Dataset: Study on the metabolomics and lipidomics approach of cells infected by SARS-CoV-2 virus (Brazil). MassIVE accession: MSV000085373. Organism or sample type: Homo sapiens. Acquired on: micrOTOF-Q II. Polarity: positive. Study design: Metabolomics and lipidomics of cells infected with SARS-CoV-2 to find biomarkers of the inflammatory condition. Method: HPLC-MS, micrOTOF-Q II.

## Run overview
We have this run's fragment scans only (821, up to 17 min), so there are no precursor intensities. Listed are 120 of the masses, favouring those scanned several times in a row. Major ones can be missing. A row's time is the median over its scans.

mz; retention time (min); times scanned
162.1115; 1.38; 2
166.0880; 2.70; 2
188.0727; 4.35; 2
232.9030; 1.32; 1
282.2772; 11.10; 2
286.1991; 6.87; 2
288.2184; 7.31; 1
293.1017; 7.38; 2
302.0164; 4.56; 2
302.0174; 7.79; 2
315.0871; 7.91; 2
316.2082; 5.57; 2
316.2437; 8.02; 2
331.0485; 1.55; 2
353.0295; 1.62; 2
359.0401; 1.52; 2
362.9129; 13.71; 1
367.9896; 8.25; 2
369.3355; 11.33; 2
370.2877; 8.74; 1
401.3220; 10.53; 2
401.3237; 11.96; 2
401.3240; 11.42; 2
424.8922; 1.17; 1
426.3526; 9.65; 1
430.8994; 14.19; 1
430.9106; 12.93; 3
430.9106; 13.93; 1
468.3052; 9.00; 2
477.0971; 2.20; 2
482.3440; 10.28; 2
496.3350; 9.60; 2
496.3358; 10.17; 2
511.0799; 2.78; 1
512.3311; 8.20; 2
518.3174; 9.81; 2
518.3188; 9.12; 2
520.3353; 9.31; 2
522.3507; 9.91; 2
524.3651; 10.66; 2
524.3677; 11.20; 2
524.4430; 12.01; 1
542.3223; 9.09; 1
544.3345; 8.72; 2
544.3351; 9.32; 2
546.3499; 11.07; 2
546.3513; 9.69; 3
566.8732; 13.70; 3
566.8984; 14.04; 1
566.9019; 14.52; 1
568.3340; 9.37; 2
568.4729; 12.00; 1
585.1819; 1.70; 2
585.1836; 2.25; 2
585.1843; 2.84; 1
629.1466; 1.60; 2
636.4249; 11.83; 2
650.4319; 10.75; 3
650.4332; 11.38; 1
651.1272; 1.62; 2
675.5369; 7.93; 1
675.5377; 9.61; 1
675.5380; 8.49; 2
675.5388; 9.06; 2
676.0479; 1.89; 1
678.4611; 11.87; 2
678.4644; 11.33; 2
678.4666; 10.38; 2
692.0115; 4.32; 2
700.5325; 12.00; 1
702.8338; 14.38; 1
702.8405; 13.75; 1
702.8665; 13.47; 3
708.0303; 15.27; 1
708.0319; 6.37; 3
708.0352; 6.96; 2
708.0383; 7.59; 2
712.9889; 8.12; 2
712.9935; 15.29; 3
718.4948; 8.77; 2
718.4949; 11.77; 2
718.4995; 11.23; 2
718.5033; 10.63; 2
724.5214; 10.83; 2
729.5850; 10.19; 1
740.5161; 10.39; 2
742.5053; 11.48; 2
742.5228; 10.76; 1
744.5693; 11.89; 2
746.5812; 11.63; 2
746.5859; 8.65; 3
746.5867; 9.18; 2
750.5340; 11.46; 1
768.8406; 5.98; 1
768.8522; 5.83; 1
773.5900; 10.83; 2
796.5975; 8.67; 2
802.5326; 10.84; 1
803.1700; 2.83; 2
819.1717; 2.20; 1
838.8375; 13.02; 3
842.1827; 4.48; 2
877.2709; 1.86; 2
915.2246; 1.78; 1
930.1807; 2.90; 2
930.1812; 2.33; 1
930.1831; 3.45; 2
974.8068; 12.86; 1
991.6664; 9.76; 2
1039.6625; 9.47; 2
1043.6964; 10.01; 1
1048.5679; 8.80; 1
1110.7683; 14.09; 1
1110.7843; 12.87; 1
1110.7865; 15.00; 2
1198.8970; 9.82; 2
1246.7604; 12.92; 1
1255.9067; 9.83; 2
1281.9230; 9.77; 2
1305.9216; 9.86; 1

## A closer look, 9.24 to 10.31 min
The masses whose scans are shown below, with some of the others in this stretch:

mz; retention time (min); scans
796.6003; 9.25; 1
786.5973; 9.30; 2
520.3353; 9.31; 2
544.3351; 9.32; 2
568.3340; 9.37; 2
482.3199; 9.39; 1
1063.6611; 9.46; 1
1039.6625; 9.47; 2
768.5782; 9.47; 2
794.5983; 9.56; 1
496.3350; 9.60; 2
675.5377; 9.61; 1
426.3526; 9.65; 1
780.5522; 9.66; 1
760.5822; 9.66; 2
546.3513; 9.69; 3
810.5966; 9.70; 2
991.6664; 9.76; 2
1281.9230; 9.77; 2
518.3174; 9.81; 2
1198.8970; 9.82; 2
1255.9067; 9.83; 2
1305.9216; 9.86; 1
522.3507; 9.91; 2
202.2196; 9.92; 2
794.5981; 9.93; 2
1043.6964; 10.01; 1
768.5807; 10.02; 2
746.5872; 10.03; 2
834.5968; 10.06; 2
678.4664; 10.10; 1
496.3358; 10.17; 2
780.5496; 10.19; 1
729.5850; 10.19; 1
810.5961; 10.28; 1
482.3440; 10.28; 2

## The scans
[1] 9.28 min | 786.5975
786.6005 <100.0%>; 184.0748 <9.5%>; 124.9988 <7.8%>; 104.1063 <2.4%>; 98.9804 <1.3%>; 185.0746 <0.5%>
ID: Composition C44H85NO8P+; not identified further. Estimated probability 1.00. Likely class: Glycerophospholipids.
Peak formulas, by exact mass:
  104.1063 = C5H14NO+
  124.9988 = C2H6O4P+
  184.0748 = C12H10NO+
  786.6005 = precursor

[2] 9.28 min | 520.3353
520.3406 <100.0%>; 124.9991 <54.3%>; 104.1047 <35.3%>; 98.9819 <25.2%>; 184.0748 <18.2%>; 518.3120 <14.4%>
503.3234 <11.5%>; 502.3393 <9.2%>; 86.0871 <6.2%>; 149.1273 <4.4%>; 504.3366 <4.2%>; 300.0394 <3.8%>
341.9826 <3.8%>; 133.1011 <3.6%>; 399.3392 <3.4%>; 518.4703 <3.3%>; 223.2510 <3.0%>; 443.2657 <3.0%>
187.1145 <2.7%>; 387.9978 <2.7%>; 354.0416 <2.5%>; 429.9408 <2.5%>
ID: Composition C26H51NO7P+; not identified further. A better scan would help confirm this.

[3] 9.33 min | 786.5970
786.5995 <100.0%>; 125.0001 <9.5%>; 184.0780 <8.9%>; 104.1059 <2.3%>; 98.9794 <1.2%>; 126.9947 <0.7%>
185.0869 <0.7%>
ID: Composition C44H85NO8P+; not identified further. Estimated probability 1.00.
Peak formulas, by exact mass:
  104.1059 = C5H14NO+
  125.0001 = C2H6O4P+
  786.5995 = precursor

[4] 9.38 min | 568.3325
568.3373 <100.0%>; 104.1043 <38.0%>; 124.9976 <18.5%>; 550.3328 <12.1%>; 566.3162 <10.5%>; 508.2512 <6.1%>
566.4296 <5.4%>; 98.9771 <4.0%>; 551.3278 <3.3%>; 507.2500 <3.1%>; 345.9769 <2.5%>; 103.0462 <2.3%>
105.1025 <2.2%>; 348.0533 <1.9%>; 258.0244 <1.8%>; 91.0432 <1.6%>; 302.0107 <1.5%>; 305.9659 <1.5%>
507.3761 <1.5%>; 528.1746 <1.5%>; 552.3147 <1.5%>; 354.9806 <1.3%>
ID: Composition C30H51NO7P+; not identified further. A better scan would help confirm this.

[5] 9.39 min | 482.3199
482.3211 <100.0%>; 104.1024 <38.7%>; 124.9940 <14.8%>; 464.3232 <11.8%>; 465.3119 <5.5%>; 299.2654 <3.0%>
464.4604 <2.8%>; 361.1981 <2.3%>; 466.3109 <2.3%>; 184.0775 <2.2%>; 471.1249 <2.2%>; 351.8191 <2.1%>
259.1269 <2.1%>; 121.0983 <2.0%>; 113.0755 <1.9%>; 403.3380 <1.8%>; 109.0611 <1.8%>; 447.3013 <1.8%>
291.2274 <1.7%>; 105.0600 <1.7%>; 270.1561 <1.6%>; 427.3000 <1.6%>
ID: Ion formula probably C23H49NO7P+. This spectrum alone may not be enough to confirm it.

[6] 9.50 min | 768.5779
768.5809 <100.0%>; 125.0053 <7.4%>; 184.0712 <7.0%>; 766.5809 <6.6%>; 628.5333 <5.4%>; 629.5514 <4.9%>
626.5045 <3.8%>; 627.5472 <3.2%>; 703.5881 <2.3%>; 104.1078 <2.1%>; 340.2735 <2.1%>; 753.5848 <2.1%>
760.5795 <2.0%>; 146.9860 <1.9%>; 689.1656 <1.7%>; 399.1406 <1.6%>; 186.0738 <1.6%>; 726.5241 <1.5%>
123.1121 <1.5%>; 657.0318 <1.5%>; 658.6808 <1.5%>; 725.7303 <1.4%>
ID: Ion formula probably C44H83NO7P+. A better scan would help confirm this.

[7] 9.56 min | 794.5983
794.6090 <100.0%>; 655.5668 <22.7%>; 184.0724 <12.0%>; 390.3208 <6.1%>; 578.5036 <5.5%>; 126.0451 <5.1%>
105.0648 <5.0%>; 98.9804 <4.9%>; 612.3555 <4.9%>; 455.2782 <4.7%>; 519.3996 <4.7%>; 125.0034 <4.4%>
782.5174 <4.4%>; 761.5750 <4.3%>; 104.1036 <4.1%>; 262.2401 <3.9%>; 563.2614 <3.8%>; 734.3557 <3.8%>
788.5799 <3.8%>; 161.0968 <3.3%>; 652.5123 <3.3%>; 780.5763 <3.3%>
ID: [M+H]+ of PC O-38:5, C46H84NO7P (rule-based lipid annotation).
Peak formulas, by exact mass:
  184.0724 = C5H15NO4P+
  455.2782 = C24H42NO5P+•
  655.5668 = C43H75O4+
  794.6090 = precursor

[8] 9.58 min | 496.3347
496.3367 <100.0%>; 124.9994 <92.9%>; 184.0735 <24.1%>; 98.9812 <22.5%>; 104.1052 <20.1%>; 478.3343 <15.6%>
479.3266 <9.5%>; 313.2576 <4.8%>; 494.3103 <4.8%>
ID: Composition C24H51NO7P+; not identified further. Estimated probability 0.98. Likely class: Glycerophospholipids.
Peak formulas, by exact mass:
  124.9994 = C2H6O4P+
  496.3367 = precursor

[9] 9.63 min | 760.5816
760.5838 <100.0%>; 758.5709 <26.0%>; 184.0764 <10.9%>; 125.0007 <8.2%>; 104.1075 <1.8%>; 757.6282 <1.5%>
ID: Composition C42H83NO8P+; not identified further.

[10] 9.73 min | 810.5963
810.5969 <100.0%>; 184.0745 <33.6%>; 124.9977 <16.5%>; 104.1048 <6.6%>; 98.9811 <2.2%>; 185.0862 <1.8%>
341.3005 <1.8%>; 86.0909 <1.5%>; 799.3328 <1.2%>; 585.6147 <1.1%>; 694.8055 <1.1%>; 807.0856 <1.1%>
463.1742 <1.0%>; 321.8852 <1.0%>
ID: Tentatively the lipid PC 38:4 (C46H84NO8P, [M+H]+). A better scan would help confirm this. Estimated probability 0.59.

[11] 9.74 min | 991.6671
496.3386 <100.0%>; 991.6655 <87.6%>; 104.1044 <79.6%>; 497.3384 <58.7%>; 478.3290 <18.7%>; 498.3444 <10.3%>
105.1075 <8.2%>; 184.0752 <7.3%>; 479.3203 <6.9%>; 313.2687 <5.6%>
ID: Composition C48H101N2O14P2+; not identified further. Estimated probability 0.98. Likely class: Glycerophospholipids.
Peak formulas, by exact mass:
  184.0752 = C12H10NO+
  991.6655 = precursor

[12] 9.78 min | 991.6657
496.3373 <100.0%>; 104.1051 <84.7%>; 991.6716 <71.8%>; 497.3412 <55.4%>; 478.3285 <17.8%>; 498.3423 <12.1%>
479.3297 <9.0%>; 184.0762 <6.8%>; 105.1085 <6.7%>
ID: Composition C48H101N2O14P2+; not identified further. Estimated probability 0.98. Likely class: Glycerophospholipids.

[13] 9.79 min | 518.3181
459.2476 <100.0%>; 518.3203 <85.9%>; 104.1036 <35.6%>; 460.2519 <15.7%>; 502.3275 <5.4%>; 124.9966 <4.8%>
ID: Tentatively the lipid LPC 16:0 (C24H50NO7P, [M+Na]+). Estimated probability 0.69.
Peak formulas, by exact mass:
  459.2476 = C21H41NaO7P+ (C3H9N lost)
  518.3203 = precursor

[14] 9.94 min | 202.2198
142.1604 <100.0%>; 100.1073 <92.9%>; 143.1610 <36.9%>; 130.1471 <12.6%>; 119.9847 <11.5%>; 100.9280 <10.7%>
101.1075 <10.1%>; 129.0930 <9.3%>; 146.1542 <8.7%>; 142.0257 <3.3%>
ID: No formula scored well. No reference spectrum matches.

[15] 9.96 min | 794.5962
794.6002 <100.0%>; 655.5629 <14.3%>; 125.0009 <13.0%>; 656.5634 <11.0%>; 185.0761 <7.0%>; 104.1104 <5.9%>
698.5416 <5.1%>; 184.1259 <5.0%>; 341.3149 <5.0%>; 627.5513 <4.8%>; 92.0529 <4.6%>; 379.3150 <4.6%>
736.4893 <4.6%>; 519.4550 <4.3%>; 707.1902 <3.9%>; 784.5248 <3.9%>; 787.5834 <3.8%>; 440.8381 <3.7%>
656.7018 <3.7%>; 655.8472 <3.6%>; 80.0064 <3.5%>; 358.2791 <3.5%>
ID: Ion formula probably C46H85NO7P+. A better scan would help confirm this.

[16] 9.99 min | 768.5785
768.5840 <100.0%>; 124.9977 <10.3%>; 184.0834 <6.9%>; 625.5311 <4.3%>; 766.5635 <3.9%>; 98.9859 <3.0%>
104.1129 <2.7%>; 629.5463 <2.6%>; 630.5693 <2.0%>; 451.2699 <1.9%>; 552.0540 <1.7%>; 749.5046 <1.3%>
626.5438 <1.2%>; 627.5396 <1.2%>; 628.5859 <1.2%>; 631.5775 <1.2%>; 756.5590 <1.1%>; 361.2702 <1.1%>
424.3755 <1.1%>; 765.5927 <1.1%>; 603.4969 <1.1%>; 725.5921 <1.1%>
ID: Ion formula probably C44H83NO7P+. A better scan would help confirm this.

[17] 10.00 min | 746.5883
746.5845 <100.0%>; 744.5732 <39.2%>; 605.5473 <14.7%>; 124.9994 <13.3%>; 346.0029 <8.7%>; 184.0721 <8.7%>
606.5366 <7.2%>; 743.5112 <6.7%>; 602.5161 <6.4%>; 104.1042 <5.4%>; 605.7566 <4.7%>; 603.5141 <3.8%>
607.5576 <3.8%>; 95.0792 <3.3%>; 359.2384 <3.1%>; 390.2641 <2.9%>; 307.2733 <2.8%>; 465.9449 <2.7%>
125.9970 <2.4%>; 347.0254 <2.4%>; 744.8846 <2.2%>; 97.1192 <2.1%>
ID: Ion formula probably C45H80NO7+.

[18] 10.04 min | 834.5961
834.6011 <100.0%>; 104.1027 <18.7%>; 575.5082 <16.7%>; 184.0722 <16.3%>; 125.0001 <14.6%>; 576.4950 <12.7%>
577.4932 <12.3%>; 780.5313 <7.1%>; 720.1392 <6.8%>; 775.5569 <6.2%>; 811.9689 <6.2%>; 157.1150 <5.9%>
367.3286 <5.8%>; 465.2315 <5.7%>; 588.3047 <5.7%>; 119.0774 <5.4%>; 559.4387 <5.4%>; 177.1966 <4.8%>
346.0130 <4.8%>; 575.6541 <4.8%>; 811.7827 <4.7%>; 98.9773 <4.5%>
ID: Lipid: PC 40:6 (C48H84NO8P, [M+H]+).
Peak formulas, by exact mass:
  125.0001 = C2H6O4P+
  184.0722 = C5H15NO4P+
  576.4950 = C36H66NO4+
  775.5569 = C46H80O7P+ (C2H5NO lost)
  834.6011 = precursor

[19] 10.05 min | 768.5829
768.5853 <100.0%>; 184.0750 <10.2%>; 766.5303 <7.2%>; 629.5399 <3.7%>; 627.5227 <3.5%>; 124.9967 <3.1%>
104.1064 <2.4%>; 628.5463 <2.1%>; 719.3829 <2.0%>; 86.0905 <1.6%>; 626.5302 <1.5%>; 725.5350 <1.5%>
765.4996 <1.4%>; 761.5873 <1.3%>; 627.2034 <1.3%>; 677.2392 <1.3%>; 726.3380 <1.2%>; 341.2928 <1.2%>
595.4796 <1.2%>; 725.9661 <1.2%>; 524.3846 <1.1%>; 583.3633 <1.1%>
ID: Probably PC O-36:4, C44H82NO7P, as [M+H]+.

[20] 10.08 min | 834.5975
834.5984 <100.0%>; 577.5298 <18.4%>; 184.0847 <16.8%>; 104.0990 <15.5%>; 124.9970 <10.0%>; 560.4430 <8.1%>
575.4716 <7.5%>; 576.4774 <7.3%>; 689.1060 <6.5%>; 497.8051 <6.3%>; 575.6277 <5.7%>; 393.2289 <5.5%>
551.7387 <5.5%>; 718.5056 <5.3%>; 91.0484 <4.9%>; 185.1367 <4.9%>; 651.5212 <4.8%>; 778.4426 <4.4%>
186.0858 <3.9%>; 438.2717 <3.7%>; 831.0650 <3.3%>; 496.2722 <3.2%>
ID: Ion formula probably C48H85NO8P+. A better scan would help confirm this.

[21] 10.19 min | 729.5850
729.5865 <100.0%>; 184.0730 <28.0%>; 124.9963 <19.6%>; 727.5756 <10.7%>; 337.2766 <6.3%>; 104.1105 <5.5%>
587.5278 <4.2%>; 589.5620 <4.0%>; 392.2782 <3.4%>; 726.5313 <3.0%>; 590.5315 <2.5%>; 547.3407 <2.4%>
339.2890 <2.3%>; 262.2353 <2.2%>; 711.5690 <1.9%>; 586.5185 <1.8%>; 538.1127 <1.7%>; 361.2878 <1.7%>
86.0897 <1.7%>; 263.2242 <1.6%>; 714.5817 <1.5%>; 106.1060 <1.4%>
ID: Fragments are those of a sphingomyelin. Mass fits SM 36:2;O2, C41H81N2O6P, as [M+H]+.
Peak formulas, by exact mass:
  124.9963 = C4HN2O3+
  184.0730 = C5H15NO4P+
  262.2353 = C14H32NO3+
  361.2878 = C27H37+
  586.5185 = C38H68NO3+
  729.5865 = precursor

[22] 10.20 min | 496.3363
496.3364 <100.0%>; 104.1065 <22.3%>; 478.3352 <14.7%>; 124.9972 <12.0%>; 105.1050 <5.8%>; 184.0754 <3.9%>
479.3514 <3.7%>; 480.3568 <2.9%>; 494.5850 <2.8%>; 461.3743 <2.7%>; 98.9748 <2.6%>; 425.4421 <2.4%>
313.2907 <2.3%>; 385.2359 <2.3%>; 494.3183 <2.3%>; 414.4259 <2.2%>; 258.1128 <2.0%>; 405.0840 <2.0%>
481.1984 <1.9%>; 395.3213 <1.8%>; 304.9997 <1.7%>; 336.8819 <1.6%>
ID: Composition C24H51NO7P+; not identified further.

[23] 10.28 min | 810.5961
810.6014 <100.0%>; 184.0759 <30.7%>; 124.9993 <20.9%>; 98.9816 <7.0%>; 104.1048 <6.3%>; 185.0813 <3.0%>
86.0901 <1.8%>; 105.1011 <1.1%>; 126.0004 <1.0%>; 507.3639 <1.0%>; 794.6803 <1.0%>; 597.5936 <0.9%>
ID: Lipid PC 38:4 (C46H84NO8P, [M+H]+); chains and positions are not fixed. Estimated probability 0.97.
Peak formulas, by exact mass:
  124.9993 = C2H6O4P+
  184.0759 = C12H10NO+
  810.6014 = precursor

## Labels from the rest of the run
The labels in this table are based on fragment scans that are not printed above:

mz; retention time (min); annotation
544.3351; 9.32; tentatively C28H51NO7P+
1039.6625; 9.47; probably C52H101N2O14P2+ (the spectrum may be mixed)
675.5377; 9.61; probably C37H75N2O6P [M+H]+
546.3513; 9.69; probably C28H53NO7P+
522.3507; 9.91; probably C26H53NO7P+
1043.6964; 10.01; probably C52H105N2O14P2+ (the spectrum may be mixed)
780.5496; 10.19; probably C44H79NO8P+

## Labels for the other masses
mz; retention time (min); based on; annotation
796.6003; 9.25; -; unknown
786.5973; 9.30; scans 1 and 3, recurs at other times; C44H85NO8P+ (perhaps background, or a peak's tail)
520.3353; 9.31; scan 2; probably C26H51NO7P+
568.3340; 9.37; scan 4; probably C30H51NO7P+
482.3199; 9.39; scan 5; tentatively C23H49NO7P+
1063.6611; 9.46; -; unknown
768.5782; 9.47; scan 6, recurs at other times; tentatively C44H83NO7P+ (perhaps background, or a peak's tail)
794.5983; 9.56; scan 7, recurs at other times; PC O-38:5, C46H84NO7P [M+H]+ (perhaps background, or a peak's tail)
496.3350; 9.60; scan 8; C24H51NO7P+
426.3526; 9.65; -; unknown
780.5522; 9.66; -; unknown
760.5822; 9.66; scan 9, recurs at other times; probably C42H83NO8P+ (perhaps background, or a peak's tail)
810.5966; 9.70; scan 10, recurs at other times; tentatively PC 38:4, C46H84NO8P [M+H]+ (perhaps background, or a peak's tail)
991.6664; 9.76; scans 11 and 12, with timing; probably [2M+H]+ of the molecule that gives 518.3174 (tentatively LPC 16:0)
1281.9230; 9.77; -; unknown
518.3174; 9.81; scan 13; tentatively LPC 16:0, C24H50NO7P [M+Na]+
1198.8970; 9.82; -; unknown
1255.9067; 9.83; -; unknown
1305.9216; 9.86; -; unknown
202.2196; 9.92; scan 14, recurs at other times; unknown (perhaps background, or a peak's tail)
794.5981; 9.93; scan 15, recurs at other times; tentatively C46H85NO7P+ (perhaps background, or a peak's tail)
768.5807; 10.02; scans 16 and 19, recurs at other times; likely PC O-36:4, C44H82NO7P [M+H]+ (perhaps background, or a peak's tail)
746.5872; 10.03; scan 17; tentatively C45H80NO7+
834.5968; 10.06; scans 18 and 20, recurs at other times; PC 40:6, C48H84NO8P [M+H]+ (perhaps background, or a peak's tail)
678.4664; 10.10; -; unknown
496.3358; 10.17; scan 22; probably C24H51NO7P+
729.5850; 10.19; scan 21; SM 36:2;O2, C41H81N2O6P [M+H]+
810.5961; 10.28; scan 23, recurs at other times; PC 38:4, C46H84NO8P [M+H]+ (perhaps background, or a peak's tail)
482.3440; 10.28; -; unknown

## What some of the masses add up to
- At 9.81 min, 2 masses probably come from one molecule, tentatively LPC 16:0 (C24H50NO7P): 518.3174 [M+Na]+ and 991.6664 [2M+H]+.